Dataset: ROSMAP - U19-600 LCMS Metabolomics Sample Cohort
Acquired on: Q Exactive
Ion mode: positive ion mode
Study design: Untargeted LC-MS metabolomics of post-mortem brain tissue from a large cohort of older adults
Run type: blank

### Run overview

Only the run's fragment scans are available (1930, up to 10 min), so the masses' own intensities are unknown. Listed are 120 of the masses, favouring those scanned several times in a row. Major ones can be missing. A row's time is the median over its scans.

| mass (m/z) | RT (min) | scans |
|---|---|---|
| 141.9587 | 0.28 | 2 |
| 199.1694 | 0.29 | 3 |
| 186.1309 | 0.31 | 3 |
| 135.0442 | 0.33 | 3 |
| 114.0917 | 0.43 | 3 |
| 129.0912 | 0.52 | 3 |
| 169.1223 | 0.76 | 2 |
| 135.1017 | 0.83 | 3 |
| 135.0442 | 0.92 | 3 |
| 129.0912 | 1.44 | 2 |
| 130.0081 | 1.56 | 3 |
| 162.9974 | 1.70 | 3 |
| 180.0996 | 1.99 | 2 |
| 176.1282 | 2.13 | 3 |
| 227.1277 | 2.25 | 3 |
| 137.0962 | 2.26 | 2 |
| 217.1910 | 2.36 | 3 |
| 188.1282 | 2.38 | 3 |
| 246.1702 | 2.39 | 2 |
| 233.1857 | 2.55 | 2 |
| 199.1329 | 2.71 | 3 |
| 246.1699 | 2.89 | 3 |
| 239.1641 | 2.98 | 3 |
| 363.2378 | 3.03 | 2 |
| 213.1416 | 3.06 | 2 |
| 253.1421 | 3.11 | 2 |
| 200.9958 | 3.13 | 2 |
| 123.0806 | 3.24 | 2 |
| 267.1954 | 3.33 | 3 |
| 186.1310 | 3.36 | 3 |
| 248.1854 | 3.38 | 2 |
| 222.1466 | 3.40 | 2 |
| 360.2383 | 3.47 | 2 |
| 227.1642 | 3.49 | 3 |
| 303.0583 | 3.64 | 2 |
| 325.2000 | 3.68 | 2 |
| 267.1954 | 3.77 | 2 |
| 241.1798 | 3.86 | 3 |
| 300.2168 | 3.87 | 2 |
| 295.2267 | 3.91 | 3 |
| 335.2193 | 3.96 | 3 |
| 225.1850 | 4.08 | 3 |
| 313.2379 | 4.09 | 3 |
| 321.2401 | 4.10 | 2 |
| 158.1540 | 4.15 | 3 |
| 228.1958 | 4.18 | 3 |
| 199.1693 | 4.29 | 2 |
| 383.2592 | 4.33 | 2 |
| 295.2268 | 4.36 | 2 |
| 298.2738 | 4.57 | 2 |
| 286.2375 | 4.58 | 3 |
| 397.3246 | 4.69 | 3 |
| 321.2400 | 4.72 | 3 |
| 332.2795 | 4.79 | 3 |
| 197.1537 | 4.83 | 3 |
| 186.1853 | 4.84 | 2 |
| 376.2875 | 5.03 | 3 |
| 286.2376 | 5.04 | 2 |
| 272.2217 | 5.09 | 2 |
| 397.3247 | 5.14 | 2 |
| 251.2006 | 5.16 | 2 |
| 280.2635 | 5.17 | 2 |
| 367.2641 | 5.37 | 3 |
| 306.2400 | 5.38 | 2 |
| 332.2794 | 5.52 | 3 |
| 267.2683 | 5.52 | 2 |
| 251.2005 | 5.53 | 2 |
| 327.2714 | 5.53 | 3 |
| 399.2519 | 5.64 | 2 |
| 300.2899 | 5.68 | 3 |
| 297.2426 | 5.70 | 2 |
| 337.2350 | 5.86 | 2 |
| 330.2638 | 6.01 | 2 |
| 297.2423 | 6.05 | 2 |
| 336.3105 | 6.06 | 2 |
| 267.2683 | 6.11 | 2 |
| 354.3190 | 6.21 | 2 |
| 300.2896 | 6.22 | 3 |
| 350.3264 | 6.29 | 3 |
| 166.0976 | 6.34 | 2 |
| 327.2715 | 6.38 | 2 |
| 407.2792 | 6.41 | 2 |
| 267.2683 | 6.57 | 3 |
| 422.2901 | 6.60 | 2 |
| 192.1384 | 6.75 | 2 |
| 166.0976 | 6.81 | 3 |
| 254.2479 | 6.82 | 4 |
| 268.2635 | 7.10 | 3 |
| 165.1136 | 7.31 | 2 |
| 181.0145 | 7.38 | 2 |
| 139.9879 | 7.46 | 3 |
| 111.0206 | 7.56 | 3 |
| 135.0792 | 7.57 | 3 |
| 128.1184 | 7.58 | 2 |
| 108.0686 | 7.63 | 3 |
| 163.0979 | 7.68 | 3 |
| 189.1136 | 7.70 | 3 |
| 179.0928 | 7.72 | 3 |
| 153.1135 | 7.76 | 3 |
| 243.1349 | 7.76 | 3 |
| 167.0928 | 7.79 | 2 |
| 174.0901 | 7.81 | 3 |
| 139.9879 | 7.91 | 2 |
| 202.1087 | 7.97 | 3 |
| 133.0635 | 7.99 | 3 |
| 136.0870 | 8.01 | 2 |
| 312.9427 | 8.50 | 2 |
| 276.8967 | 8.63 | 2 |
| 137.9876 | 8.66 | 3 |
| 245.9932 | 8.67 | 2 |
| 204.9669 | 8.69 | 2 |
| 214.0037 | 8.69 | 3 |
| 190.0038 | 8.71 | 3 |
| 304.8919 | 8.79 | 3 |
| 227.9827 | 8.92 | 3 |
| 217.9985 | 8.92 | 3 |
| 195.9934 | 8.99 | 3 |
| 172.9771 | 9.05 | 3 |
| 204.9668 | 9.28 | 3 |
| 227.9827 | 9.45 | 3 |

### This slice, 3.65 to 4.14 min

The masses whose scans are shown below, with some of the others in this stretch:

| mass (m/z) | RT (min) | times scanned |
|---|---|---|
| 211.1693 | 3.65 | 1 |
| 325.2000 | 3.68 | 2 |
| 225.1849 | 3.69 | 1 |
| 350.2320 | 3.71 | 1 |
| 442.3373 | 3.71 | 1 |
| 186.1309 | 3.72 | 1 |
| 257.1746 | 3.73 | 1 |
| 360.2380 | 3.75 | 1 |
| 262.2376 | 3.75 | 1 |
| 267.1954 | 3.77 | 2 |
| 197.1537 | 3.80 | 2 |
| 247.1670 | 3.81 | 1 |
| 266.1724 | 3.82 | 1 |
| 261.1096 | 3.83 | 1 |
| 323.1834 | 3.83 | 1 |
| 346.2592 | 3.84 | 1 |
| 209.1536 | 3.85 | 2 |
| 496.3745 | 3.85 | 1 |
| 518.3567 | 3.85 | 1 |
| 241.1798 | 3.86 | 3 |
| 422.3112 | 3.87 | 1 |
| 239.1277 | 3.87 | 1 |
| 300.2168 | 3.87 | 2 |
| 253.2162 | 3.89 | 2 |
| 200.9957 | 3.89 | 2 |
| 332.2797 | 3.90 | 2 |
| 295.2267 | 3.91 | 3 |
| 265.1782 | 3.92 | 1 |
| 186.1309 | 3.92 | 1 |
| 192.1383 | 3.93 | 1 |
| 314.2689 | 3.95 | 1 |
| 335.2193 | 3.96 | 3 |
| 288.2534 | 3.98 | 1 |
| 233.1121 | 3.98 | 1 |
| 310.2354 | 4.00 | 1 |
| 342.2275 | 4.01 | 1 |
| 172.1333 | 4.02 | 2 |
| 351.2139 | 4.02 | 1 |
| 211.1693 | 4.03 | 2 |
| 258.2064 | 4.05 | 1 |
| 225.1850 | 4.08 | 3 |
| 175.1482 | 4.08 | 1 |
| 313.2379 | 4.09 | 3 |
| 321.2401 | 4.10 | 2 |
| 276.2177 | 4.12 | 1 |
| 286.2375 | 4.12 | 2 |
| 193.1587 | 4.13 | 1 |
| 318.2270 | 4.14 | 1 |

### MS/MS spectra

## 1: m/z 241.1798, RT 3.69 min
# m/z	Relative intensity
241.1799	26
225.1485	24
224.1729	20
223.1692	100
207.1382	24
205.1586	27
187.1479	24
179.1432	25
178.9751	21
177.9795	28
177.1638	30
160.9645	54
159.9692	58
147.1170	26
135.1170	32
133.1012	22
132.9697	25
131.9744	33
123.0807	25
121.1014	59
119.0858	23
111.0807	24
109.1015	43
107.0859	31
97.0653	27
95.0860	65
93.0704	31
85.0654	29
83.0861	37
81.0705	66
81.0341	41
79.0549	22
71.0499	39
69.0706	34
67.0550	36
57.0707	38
C14H25O3+; most likely C14H24O3 as [M+H]+. No structure assigned. (p = 0.90).
Peak formulas, by exact mass:
m/z 241.1799 C14H25O3+ (precursor)
m/z 225.1485 C13H21O3+ loss of CH4
m/z 223.1692 C14H23O2+ loss of H2O
m/z 207.1382 C13H19O2+
m/z 205.1586 C14H21O+ loss of 2 H2O
m/z 187.1479 C14H19+ loss of 3 H2O
m/z 179.1432 C12H19O+ loss of C2H6O2
m/z 177.1638 C13H21+ loss of CH2O2 + H2O
m/z 147.1170 C11H15+
m/z 135.1170 C10H15+ loss of C4H10O3
m/z 123.0807 C8H11O+ loss of C6H14O2
m/z 121.1014 C9H13+ loss of C5H12O3
m/z 119.0858 C9H11+
m/z 111.0807 C7H11O+ loss of C7H14O2
m/z 109.1015 C8H13+ loss of C6H12O3
m/z 107.0859 C8H11+ loss of C6H14O3
m/z 97.0653 C6H9O+ loss of C8H16O2
m/z 95.0860 C7H11+ loss of C7H14O3
m/z 93.0704 C7H9+ loss of C7H16O3
m/z 85.0654 C5H9O+ loss of C9H16O2
m/z 83.0861 C6H11+ loss of C8H14O3
m/z 81.0705 C6H9+ loss of C8H16O3
m/z 81.0341 C5H5O+ loss of C9H20O2
m/z 79.0549 C6H7+ loss of C8H18O3
m/z 71.0499 C4H7O+ loss of C10H18O2
m/z 69.0706 C5H9+ loss of C9H16O3
m/z 67.0550 C5H7+ loss of C9H18O3
m/z 57.0707 C4H9+ loss of C10H16O3

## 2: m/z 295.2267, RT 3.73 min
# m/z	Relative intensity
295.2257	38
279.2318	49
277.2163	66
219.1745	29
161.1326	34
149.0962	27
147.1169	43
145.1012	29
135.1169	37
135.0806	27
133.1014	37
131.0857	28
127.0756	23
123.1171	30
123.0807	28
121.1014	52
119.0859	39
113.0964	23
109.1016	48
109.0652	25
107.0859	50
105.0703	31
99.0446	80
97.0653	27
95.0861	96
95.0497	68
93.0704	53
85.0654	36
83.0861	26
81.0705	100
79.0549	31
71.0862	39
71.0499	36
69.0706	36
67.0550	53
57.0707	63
The ion is C18H31O3+. (p = 1.00).
Peak formulas, by exact mass:
m/z 295.2257 C18H31O3+ (precursor)
m/z 277.2163 C18H29O2+ loss of H2O
m/z 219.1745 C15H23O+ loss of C3H8O2
m/z 161.1326 C12H17+ loss of C6H14O3
m/z 149.0962 C10H13O+ loss of C8H18O2
m/z 147.1169 C11H15+ loss of C7H16O3
m/z 145.1012 C11H13+
m/z 135.1169 C10H15+ loss of C8H16O3
m/z 135.0806 C9H11O+ loss of C9H20O2
m/z 133.1014 C10H13+ loss of C8H18O3
m/z 131.0857 C10H11+
m/z 127.0756 C7H11O2+ loss of C11H20O
m/z 123.1171 C9H15+ loss of C9H16O3
m/z 123.0807 C8H11O+ loss of C10H20O2
m/z 121.1014 C9H13+ loss of C9H18O3
m/z 119.0859 C9H11+ loss of C9H20O3
m/z 113.0964 C7H13O+ loss of C11H18O2
m/z 109.1016 C8H13+ loss of C10H18O3
m/z 109.0652 C7H9O+ loss of C11H22O2
m/z 107.0859 C8H11+ loss of C10H20O3
m/z 105.0703 C8H9+ loss of C10H22O3
m/z 99.0446 C5H7O2+ loss of C13H24O
m/z 97.0653 C6H9O+ loss of C12H22O2
m/z 95.0861 C7H11+
m/z 95.0497 C6H7O+
m/z 93.0704 C7H9+
m/z 85.0654 C5H9O+
m/z 83.0861 C6H11+
m/z 81.0705 C6H9+
m/z 79.0549 C6H7+
m/z 71.0862 C5H11+
m/z 71.0499 C4H7O+
m/z 69.0706 C5H9+
m/z 67.0550 C5H7+
m/z 57.0707 C4H9+

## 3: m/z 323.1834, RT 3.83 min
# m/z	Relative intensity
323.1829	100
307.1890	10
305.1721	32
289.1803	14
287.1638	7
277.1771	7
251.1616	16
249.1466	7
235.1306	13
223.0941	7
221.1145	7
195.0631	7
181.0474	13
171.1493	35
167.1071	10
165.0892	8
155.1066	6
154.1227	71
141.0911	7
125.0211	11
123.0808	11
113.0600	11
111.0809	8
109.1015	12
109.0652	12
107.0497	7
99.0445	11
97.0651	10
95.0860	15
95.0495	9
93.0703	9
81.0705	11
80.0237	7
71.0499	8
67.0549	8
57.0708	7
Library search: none. Candidate ion formulas, none certain: C14H23N6O3+ 0.45. Neutral losses: 2 H2O to 287.1638. By mass alone: 171.1493 C9H19N2O+, 154.1227 C9H16NO+, 141.0911 C8H13O2+, 123.0808 C8H11O+, 113.0600 C6H9O2+, 111.0809 C7H11O+, 109.1015 C8H13+, 109.0652 C7H9O+, 107.0497 C7H7O+, 99.0445 C5H7O2+, 97.0651 C6H9O+, 95.0860 C7H11+, 95.0495 C6H7O+, 93.0703 C7H9+, 81.0705 C6H9+, 71.0499 C4H7O+, 67.0549 C5H7+.

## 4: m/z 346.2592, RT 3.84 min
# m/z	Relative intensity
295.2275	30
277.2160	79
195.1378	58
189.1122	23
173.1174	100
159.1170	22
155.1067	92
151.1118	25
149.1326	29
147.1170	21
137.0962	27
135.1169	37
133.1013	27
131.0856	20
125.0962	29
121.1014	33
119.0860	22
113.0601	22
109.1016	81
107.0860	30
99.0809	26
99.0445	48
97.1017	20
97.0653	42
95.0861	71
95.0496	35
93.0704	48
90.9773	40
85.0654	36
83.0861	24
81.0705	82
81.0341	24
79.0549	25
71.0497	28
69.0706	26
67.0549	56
C18H36NO5+; most likely C18H32O5 as [M+NH4]+. No structure assigned. (p = 0.94). Class: Fatty Acyls.
Peak formulas, by exact mass:
m/z 189.1122 C9H17O4+ loss of C9H19NO
m/z 173.1174 C9H17O3+ loss of C9H19NO2
m/z 159.1170 C12H15+
m/z 155.1067 C9H15O2+ loss of C9H21NO3
m/z 151.1118 C10H15O+
m/z 149.1326 C11H17+
m/z 147.1170 C11H15+
m/z 137.0962 C9H13O+
m/z 135.1169 C10H15+
m/z 133.1013 C10H13+
m/z 131.0856 C10H11+
m/z 125.0962 C8H13O+
m/z 121.1014 C9H13+
m/z 119.0860 C9H11+
m/z 113.0601 C6H9O2+
m/z 109.1016 C8H13+
m/z 107.0860 C8H11+
m/z 99.0809 C6H11O+
m/z 99.0445 C5H7O2+
m/z 97.1017 C7H13+
m/z 97.0653 C6H9O+
m/z 95.0861 C7H11+
m/z 95.0496 C6H7O+
m/z 93.0704 C7H9+
m/z 85.0654 C5H9O+
m/z 83.0861 C6H11+
m/z 81.0705 C6H9+
m/z 81.0341 C5H5O+
m/z 79.0549 C6H7+
m/z 71.0497 C4H7O+
m/z 69.0706 C5H9+
m/z 67.0549 C5H7+

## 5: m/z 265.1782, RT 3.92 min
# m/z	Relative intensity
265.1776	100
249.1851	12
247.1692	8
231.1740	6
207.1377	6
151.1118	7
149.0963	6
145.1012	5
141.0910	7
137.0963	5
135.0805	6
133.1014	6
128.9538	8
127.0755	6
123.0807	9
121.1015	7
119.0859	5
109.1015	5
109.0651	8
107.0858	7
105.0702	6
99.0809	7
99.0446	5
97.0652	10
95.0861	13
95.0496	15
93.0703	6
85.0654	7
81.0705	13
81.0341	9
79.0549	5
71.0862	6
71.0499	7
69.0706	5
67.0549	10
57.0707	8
Best ion formula, uncertain: C19H22N+. What was isolated is the M+1 isotope of that ion.

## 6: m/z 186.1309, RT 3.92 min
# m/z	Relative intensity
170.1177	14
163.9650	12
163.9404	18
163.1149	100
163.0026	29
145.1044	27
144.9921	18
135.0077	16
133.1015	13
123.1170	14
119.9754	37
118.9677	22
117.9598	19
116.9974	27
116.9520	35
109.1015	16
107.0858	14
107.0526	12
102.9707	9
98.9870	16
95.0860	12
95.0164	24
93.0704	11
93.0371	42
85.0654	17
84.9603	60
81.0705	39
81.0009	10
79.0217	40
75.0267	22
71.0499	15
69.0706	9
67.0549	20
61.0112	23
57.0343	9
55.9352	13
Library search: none. No formula scored well. By mass alone: 123.1170 C9H15+, 109.1015 C8H13+, 95.0860 C7H11+, 81.0705 C6H9+, 69.0706 C5H9+, 67.0549 C5H7+.

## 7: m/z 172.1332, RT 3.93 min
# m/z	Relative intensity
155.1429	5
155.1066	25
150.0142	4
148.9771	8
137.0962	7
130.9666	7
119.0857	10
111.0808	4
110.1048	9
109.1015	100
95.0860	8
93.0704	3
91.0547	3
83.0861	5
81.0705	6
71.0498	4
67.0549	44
C9H18NO2+; most likely C9H14O2 as [M+NH4]+. No structure assigned. (p = 0.79).
Peak formulas, by exact mass:
m/z 155.1066 C9H15O2+ loss of NH3
m/z 137.0962 C9H13O+ loss of H2O + NH3
m/z 119.0857 C9H11+ loss of 2 H2O + NH3
m/z 111.0808 C7H11O+ loss of C2H7NO
m/z 109.1015 C8H13+ loss of CH5NO2
m/z 95.0860 C7H11+ loss of C2H7NO2
m/z 83.0861 C6H11+ loss of C3H7NO2
m/z 81.0705 C6H9+ loss of C3H9NO2
m/z 71.0498 C4H7O+ loss of C5H11NO
m/z 67.0549 C5H7+ loss of C4H11NO2

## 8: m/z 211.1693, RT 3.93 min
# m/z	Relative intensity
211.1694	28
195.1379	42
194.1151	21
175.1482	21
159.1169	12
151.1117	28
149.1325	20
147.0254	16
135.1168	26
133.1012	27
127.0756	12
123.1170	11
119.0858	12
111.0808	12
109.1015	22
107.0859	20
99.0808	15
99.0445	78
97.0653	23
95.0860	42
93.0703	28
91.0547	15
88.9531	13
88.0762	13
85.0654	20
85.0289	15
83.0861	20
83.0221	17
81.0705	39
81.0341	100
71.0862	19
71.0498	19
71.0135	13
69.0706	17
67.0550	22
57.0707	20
C13H23O2+; most likely C13H22O2 as [M+H]+. No structure assigned. (p = 0.93).
Peak formulas, by exact mass:
m/z 211.1694 C13H23O2+ (precursor)
m/z 195.1379 C12H19O2+ loss of CH4
m/z 175.1482 C13H19+ loss of 2 H2O
m/z 159.1169 C12H15+
m/z 151.1117 C10H15O+ loss of C3H8O
m/z 149.1325 C11H17+ loss of C2H6O2
m/z 135.1168 C10H15+ loss of C3H8O2
m/z 133.1012 C10H13+
m/z 127.0756 C7H11O2+ loss of C6H12
m/z 123.1170 C9H15+ loss of C4H8O2
m/z 111.0808 C7H11O+ loss of C6H12O
m/z 109.1015 C8H13+ loss of C5H10O2
m/z 107.0859 C8H11+ loss of C5H12O2
m/z 99.0808 C6H11O+ loss of C7H12O
m/z 99.0445 C5H7O2+ loss of C8H16
m/z 97.0653 C6H9O+ loss of C7H14O
m/z 95.0860 C7H11+ loss of C6H12O2
m/z 93.0703 C7H9+ loss of C6H14O2
m/z 91.0547 C7H7+
m/z 85.0654 C5H9O+ loss of C8H14O
m/z 85.0289 C4H5O2+ loss of C9H18
m/z 83.0861 C6H11+ loss of C7H12O2
m/z 81.0705 C6H9+ loss of C7H14O2
m/z 81.0341 C5H5O+ loss of C8H18O
m/z 71.0862 C5H11+ loss of C8H12O2
m/z 71.0498 C4H7O+ loss of C9H16O
m/z 71.0135 C3H3O2+ loss of C10H20
m/z 69.0706 C5H9+ loss of C8H14O2
m/z 67.0550 C5H7+ loss of C8H16O2
m/z 57.0707 C4H9+ loss of C9H14O2

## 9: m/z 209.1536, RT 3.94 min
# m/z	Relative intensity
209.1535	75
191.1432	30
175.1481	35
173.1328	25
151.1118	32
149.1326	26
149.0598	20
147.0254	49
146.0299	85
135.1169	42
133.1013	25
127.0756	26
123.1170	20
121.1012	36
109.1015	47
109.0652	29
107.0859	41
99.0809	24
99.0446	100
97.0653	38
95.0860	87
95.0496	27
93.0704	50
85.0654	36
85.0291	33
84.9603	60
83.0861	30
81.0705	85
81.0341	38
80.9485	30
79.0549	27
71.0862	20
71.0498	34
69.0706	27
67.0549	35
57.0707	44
The ion is C13H21O2+. (p = 0.99).
Peak formulas, by exact mass:
m/z 209.1535 C13H21O2+ (precursor)
m/z 191.1432 C13H19O+ loss of H2O
m/z 173.1328 C13H17+ loss of 2 H2O
m/z 151.1118 C10H15O+ loss of C3H6O
m/z 149.1326 C11H17+ loss of C2H4O2
m/z 135.1169 C10H15+ loss of C3H6O2
m/z 133.1013 C10H13+ loss of C3H8O2
m/z 127.0756 C7H11O2+ loss of C6H10
m/z 123.1170 C9H15+ loss of C4H6O2
m/z 121.1012 C9H13+ loss of C4H8O2
m/z 109.1015 C8H13+ loss of C5H8O2
m/z 109.0652 C7H9O+ loss of C6H12O
m/z 107.0859 C8H11+ loss of C5H10O2
m/z 99.0809 C6H11O+ loss of C7H10O
m/z 99.0446 C5H7O2+ loss of C8H14
m/z 97.0653 C6H9O+ loss of C7H12O
m/z 95.0860 C7H11+ loss of C6H10O2
m/z 95.0496 C6H7O+ loss of C7H14O
m/z 93.0704 C7H9+ loss of C6H12O2
m/z 85.0654 C5H9O+ loss of C8H12O
m/z 85.0291 C4H5O2+ loss of C9H16
m/z 83.0861 C6H11+ loss of C7H10O2
m/z 81.0705 C6H9+ loss of C7H12O2
m/z 81.0341 C5H5O+ loss of C8H16O
m/z 79.0549 C6H7+ loss of C7H14O2
m/z 71.0862 C5H11+ loss of C8H10O2
m/z 71.0498 C4H7O+ loss of C9H14O
m/z 69.0706 C5H9+ loss of C8H12O2
m/z 67.0549 C5H7+ loss of C8H14O2
m/z 57.0707 C4H9+ loss of C9H12O2

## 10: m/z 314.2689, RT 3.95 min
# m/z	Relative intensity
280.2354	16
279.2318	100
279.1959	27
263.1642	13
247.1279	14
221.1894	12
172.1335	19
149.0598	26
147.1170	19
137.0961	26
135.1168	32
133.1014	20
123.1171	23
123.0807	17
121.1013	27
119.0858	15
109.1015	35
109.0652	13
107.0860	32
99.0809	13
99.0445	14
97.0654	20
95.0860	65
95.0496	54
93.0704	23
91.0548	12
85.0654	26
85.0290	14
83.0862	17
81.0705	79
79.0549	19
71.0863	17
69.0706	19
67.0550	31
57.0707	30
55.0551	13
C18H36NO3+; most likely C18H32O3 as [M+NH4]+. No structure assigned. (p = 0.93).
Peak formulas, by exact mass:
m/z 172.1335 C9H18NO2+ loss of C9H18O
m/z 147.1170 C11H15+
m/z 137.0961 C9H13O+
m/z 135.1168 C10H15+
m/z 133.1014 C10H13+
m/z 123.1171 C9H15+ loss of C9H21NO3
m/z 123.0807 C8H11O+
m/z 121.1013 C9H13+
m/z 119.0858 C9H11+
m/z 109.1015 C8H13+
m/z 109.0652 C7H9O+
m/z 107.0860 C8H11+
m/z 99.0809 C6H11O+
m/z 99.0445 C5H7O2+
m/z 97.0654 C6H9O+
m/z 95.0860 C7H11+
m/z 95.0496 C6H7O+
m/z 93.0704 C7H9+
m/z 91.0548 C7H7+
m/z 85.0654 C5H9O+
m/z 85.0290 C4H5O2+
m/z 83.0862 C6H11+
m/z 81.0705 C6H9+
m/z 79.0549 C6H7+
m/z 71.0863 C5H11+
m/z 69.0706 C5H9+
m/z 67.0550 C5H7+
m/z 57.0707 C4H9+
m/z 55.0551 C4H7+

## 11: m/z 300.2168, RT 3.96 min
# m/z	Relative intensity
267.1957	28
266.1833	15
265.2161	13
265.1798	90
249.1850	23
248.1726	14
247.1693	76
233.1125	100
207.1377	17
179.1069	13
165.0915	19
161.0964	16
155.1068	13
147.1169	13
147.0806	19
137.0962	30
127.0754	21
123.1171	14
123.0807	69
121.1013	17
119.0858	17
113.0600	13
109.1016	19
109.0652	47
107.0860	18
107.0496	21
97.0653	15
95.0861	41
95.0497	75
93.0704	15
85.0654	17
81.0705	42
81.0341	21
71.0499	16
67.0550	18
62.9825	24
C16H30NO4+; most likely C16H26O4 as [M+NH4]+. No structure assigned. (p = 0.93).
Peak formulas, by exact mass:
m/z 265.1798 C16H25O3+ loss of H2O + NH3
m/z 247.1693 C16H23O2+ loss of 2 H2O + NH3
m/z 207.1377 C13H19O2+
m/z 165.0915 C10H13O2+
m/z 161.0964 C11H13O+
m/z 155.1068 C9H15O2+ loss of C7H15NO2
m/z 147.1169 C11H15+
m/z 147.0806 C10H11O+
m/z 137.0962 C9H13O+ loss of C7H17NO3
m/z 127.0754 C7H11O2+ loss of C9H19NO2
m/z 123.1171 C9H15+ loss of C7H15NO4
m/z 123.0807 C8H11O+ loss of C8H19NO3
m/z 121.1013 C9H13+ loss of C7H17NO4
m/z 119.0858 C9H11+
m/z 113.0600 C6H9O2+ loss of C10H21NO2
m/z 109.1016 C8H13+ loss of C8H17NO4
m/z 109.0652 C7H9O+ loss of C9H21NO3
m/z 107.0860 C8H11+ loss of C8H19NO4
m/z 107.0496 C7H7O+
m/z 97.0653 C6H9O+
m/z 95.0861 C7H11+
m/z 95.0497 C6H7O+
m/z 93.0704 C7H9+
m/z 85.0654 C5H9O+
m/z 81.0705 C6H9+
m/z 81.0341 C5H5O+
m/z 71.0499 C4H7O+
m/z 67.0550 C5H7+

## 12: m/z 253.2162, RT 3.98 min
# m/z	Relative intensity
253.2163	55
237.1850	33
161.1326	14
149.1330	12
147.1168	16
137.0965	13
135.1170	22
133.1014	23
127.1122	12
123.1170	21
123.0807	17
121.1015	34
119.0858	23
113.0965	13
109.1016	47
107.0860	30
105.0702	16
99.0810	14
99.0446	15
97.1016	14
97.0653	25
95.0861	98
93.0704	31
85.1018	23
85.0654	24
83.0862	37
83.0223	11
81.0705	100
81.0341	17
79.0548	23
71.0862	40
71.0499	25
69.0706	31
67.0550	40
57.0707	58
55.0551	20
The ion is C16H29O2+. (p = 1.00).
Peak formulas, by exact mass:
m/z 253.2163 C16H29O2+ (precursor)
m/z 237.1850 C15H25O2+ loss of CH4
m/z 149.1330 C11H17+ loss of C5H12O2
m/z 137.0965 C9H13O+ loss of C7H16O
m/z 135.1170 C10H15+ loss of C6H14O2
m/z 133.1014 C10H13+
m/z 127.1122 C8H15O+ loss of C8H14O
m/z 123.1170 C9H15+ loss of C7H14O2
m/z 123.0807 C8H11O+ loss of C8H18O
m/z 121.1015 C9H13+ loss of C7H16O2
m/z 119.0858 C9H11+
m/z 113.0965 C7H13O+ loss of C9H16O
m/z 109.1016 C8H13+ loss of C8H16O2
m/z 107.0860 C8H11+ loss of C8H18O2
m/z 105.0702 C8H9+
m/z 99.0810 C6H11O+ loss of C10H18O
m/z 99.0446 C5H7O2+ loss of C11H22
m/z 97.1016 C7H13+ loss of C9H16O2
m/z 97.0653 C6H9O+ loss of C10H20O
m/z 95.0861 C7H11+ loss of C9H18O2
m/z 93.0704 C7H9+ loss of C9H20O2
m/z 85.1018 C6H13+ loss of C10H16O2
m/z 85.0654 C5H9O+ loss of C11H20O
m/z 83.0862 C6H11+ loss of C10H18O2
m/z 81.0705 C6H9+ loss of C10H20O2
m/z 81.0341 C5H5O+ loss of C11H24O
m/z 79.0548 C6H7+ loss of C10H22O2
m/z 71.0862 C5H11+ loss of C11H18O2
m/z 71.0499 C4H7O+ loss of C12H22O
m/z 69.0706 C5H9+ loss of C11H20O2
m/z 67.0550 C5H7+ loss of C11H22O2
m/z 57.0707 C4H9+ loss of C12H20O2
m/z 55.0551 C4H7+ loss of C12H22O2

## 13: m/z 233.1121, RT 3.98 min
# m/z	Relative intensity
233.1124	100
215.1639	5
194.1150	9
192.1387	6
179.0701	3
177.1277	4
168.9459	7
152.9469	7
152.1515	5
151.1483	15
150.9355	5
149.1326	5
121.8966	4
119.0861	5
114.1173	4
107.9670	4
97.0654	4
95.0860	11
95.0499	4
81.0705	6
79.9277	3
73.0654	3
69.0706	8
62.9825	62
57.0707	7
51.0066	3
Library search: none. No formula scored well. By mass alone: 119.0861 C9H11+, 97.0654 C6H9O+, 95.0860 C7H11+, 95.0499 C6H7O+, 81.0705 C6H9+, 73.0654 C4H9O+.

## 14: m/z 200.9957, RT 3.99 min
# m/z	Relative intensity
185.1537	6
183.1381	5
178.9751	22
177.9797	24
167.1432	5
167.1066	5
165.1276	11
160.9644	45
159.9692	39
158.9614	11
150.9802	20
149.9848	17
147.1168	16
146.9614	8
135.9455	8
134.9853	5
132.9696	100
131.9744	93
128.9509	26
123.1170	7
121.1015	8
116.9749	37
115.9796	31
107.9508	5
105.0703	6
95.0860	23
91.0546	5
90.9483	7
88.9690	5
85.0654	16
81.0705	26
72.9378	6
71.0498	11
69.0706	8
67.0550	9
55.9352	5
Reads as inorganic or metal-containing ion. (p = 0.80)

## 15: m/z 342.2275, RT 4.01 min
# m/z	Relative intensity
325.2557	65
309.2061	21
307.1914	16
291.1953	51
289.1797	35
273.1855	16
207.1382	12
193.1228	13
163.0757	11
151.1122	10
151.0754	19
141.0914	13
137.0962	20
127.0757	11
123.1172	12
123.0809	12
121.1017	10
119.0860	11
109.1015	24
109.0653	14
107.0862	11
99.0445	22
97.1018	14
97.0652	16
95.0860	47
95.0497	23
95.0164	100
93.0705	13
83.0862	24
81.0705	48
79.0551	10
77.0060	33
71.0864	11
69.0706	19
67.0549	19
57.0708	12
C18H32NO5+; most likely C18H28O5 as [M+NH4]+. No structure assigned. (p = 0.72).
Peak formulas, by exact mass:
m/z 307.1914 C18H27O4+ loss of H2O + NH3
m/z 207.1382 C13H19O2+ loss of C5H13NO3
m/z 193.1228 C12H17O2+ loss of C6H15NO3
m/z 163.0757 C10H11O2+
m/z 151.1122 C10H15O+ loss of C8H17NO4
m/z 151.0754 C9H11O2+ loss of C9H21NO3
m/z 141.0914 C8H13O2+
m/z 137.0962 C9H13O+
m/z 127.0757 C7H11O2+
m/z 123.1172 C9H15+
m/z 123.0809 C8H11O+
m/z 121.1017 C9H13+
m/z 119.0860 C9H11+
m/z 109.1015 C8H13+
m/z 109.0653 C7H9O+
m/z 107.0862 C8H11+
m/z 99.0445 C5H7O2+
m/z 97.1018 C7H13+
m/z 97.0652 C6H9O+
m/z 95.0860 C7H11+
m/z 95.0497 C6H7O+
m/z 93.0705 C7H9+
m/z 83.0862 C6H11+
m/z 81.0705 C6H9+
m/z 79.0551 C6H7+
m/z 71.0864 C5H11+
m/z 69.0706 C5H9+
m/z 67.0549 C5H7+
m/z 57.0708 C4H9+

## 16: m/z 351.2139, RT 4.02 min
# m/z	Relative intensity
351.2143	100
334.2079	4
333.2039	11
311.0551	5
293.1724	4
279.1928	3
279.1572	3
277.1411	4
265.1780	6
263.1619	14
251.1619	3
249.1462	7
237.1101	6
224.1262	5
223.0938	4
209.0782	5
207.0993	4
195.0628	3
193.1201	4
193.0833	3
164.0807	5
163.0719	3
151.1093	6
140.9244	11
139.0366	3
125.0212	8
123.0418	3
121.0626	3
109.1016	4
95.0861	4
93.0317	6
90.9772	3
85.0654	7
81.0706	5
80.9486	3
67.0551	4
Best ion formula, uncertain: C18H32NaO5+. This ion alone may not settle the call. (p = 0.68).
Peak formulas, by exact mass:
m/z 351.2143 C18H32NaO5+ (precursor)
m/z 333.2039 C18H30NaO4+ loss of H2O
m/z 293.1724 C15H26NaO4+ loss of C3H6O
m/z 279.1572 C14H24NaO4+ loss of C4H8O
m/z 277.1411 C14H22NaO4+ loss of C4H10O
m/z 265.1780 C14H26NaO3+ loss of C4H6O2
m/z 263.1619 C14H24NaO3+ loss of C4H8O2
m/z 251.1619 C13H24NaO3+ loss of C5H8O2
m/z 249.1462 C13H22NaO3+ loss of C5H10O2
m/z 237.1101 C11H18NaO4+ loss of C7H14O
m/z 209.0782 C9H14NaO4+ loss of C9H18O
m/z 207.0993 C10H16NaO3+ loss of C8H16O2
m/z 195.0628 C8H12NaO4+ loss of C10H20O
m/z 193.1201 C10H18NaO2+ loss of C8H14O3
m/z 193.0833 C9H14NaO3+ loss of C9H18O2
m/z 151.1093 C8H16NaO+
m/z 139.0366 C5H8NaO3+
m/z 125.0212 C4H6NaO3+
m/z 123.0418 C5H8NaO2+
m/z 121.0626 C6H10NaO+
m/z 109.1016 C8H13+
m/z 95.0861 C7H11+
m/z 93.0317 C4H6NaO+
m/z 85.0654 C5H9O+
m/z 81.0706 C6H9+
m/z 67.0551 C5H7+

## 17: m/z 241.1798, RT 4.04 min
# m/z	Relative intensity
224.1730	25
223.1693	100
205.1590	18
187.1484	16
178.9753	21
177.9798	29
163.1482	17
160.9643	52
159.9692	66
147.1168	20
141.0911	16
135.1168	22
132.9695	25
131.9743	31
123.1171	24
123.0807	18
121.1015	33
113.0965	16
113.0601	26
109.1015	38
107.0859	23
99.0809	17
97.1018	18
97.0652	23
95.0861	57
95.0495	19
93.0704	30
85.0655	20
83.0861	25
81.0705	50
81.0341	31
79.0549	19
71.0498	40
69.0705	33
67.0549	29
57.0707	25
The ion is C14H25O3+. (p = 1.00).
Peak formulas, by exact mass:
m/z 223.1693 C14H23O2+ loss of H2O
m/z 205.1590 C14H21O+ loss of 2 H2O
m/z 187.1484 C14H19+ loss of 3 H2O
m/z 163.1482 C12H19+ loss of C2H6O3
m/z 147.1168 C11H15+
m/z 141.0911 C8H13O2+ loss of C6H12O
m/z 135.1168 C10H15+ loss of C4H10O3
m/z 123.1171 C9H15+ loss of C5H10O3
m/z 123.0807 C8H11O+ loss of C6H14O2
m/z 121.1015 C9H13+ loss of C5H12O3
m/z 113.0965 C7H13O+ loss of C7H12O2
m/z 113.0601 C6H9O2+ loss of C8H16O
m/z 109.1015 C8H13+ loss of C6H12O3
m/z 107.0859 C8H11+ loss of C6H14O3
m/z 99.0809 C6H11O+ loss of C8H14O2
m/z 97.1018 C7H13+ loss of C7H12O3
m/z 97.0652 C6H9O+ loss of C8H16O2
m/z 95.0861 C7H11+ loss of C7H14O3
m/z 95.0495 C6H7O+ loss of C8H18O2
m/z 93.0704 C7H9+ loss of C7H16O3
m/z 85.0655 C5H9O+ loss of C9H16O2
m/z 83.0861 C6H11+ loss of C8H14O3
m/z 81.0705 C6H9+ loss of C8H16O3
m/z 81.0341 C5H5O+ loss of C9H20O2
m/z 79.0549 C6H7+ loss of C8H18O3
m/z 71.0498 C4H7O+ loss of C10H18O2
m/z 69.0705 C5H9+ loss of C9H16O3
m/z 67.0549 C5H7+ loss of C9H18O3
m/z 57.0707 C4H9+ loss of C10H16O3

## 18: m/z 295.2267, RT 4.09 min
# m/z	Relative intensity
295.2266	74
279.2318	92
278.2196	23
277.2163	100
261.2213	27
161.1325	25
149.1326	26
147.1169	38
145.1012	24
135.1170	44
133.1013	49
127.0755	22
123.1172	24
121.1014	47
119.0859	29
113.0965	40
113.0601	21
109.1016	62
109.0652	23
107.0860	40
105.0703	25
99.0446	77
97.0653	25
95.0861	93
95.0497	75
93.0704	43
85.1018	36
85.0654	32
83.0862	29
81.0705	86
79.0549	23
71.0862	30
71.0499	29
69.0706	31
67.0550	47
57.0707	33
The ion is C18H31O3+. (p = 1.00).
Peak formulas, by exact mass:
m/z 295.2266 C18H31O3+ (precursor)
m/z 277.2163 C18H29O2+ loss of H2O
m/z 161.1325 C12H17+ loss of C6H14O3
m/z 149.1326 C11H17+ loss of C7H14O3
m/z 147.1169 C11H15+ loss of C7H16O3
m/z 145.1012 C11H13+
m/z 135.1170 C10H15+ loss of C8H16O3
m/z 133.1013 C10H13+ loss of C8H18O3
m/z 127.0755 C7H11O2+ loss of C11H20O
m/z 123.1172 C9H15+ loss of C9H16O3
m/z 121.1014 C9H13+ loss of C9H18O3
m/z 119.0859 C9H11+ loss of C9H20O3
m/z 113.0965 C7H13O+ loss of C11H18O2
m/z 113.0601 C6H9O2+ loss of C12H22O
m/z 109.1016 C8H13+ loss of C10H18O3
m/z 109.0652 C7H9O+ loss of C11H22O2
m/z 107.0860 C8H11+ loss of C10H20O3
m/z 105.0703 C8H9+ loss of C10H22O3
m/z 99.0446 C5H7O2+ loss of C13H24O
m/z 97.0653 C6H9O+ loss of C12H22O2
m/z 95.0861 C7H11+
m/z 95.0497 C6H7O+
m/z 93.0704 C7H9+
m/z 85.1018 C6H13+
m/z 85.0654 C5H9O+
m/z 83.0862 C6H11+
m/z 81.0705 C6H9+
m/z 79.0549 C6H7+
m/z 71.0862 C5H11+
m/z 71.0499 C4H7O+
m/z 69.0706 C5H9+
m/z 67.0550 C5H7+
m/z 57.0707 C4H9+

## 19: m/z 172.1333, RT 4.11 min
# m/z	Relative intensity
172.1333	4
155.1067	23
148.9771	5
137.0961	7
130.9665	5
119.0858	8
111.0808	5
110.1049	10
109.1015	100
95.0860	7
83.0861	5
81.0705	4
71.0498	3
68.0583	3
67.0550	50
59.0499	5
C9H18NO2+; most likely C9H14O2 as [M+NH4]+. No structure assigned. (p = 0.95).
Peak formulas, by exact mass:
m/z 172.1333 C9H18NO2+ (precursor)
m/z 155.1067 C9H15O2+ loss of NH3
m/z 137.0961 C9H13O+ loss of H2O + NH3
m/z 119.0858 C9H11+ loss of 2 H2O + NH3
m/z 111.0808 C7H11O+ loss of C2H7NO
m/z 109.1015 C8H13+ loss of CH5NO2
m/z 95.0860 C7H11+ loss of C2H7NO2
m/z 83.0861 C6H11+ loss of C3H7NO2
m/z 67.0550 C5H7+ loss of C4H11NO2
m/z 59.0499 C3H7O+ loss of C6H11NO

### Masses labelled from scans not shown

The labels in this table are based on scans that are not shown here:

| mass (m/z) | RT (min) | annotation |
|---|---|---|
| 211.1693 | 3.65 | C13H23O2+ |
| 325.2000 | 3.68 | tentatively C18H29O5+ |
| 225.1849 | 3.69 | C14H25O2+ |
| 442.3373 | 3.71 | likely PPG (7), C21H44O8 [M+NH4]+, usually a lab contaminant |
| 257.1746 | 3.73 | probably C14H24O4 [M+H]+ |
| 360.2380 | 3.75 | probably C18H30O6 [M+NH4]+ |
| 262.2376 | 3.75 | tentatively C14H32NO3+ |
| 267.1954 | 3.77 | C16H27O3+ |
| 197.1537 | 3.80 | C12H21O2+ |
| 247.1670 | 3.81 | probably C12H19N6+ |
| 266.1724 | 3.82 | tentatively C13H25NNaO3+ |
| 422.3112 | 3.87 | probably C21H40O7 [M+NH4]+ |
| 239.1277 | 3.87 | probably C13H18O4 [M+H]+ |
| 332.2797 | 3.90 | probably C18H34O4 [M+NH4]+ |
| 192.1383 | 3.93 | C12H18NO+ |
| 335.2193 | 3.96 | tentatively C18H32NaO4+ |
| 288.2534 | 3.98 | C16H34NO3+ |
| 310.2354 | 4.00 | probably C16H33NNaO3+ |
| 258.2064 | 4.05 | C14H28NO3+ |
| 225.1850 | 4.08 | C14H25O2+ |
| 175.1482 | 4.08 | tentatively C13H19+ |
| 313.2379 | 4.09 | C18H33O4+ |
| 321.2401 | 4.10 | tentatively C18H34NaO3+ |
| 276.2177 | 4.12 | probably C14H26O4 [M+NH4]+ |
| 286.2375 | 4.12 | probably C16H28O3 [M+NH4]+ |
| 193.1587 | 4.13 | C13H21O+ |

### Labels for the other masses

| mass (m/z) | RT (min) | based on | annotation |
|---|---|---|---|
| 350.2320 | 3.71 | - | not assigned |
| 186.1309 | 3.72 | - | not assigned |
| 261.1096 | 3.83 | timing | probably [M+Na]+ of the molecule that gives 239.1277 (C13H18O4) |
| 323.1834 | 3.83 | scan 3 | not assigned |
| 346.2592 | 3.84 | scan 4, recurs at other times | probably C18H32O5 [M+NH4]+ (perhaps background, or a peak's tail) |
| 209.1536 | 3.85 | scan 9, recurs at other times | C13H21O2+ (perhaps background, or a peak's tail) |
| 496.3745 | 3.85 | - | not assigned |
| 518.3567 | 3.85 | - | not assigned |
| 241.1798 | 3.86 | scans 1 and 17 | probably C14H24O3 [M+H]+ |
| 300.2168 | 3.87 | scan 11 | probably C16H26O4 [M+NH4]+ |
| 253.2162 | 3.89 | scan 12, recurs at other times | C16H29O2+ (perhaps background, or a peak's tail) |
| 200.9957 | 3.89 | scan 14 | probably an inorganic or metal-containing ion |
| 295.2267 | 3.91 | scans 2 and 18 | C18H31O3+ |
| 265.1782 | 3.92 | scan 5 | perhaps an isotope peak of C19H22N+ |
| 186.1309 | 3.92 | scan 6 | not assigned |
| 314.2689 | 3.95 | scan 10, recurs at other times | probably C18H32O3 [M+NH4]+ (perhaps background, or a peak's tail) |
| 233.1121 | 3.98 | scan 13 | not assigned |
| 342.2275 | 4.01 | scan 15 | probably C18H28O5 [M+NH4]+ |
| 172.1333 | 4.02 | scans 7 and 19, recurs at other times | probably C9H14O2 [M+NH4]+ (perhaps background, or a peak's tail) |
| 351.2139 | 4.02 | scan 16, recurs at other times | tentatively C18H32NaO5+ (perhaps background, or a peak's tail) |
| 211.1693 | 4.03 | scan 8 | probably C13H22O2 [M+H]+ |
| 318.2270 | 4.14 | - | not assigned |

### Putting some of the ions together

- At 3.87 min, 2 masses probably come from one molecule, C13H18O4: 239.1277 [M+H]+ and 261.1096 [M+Na]+.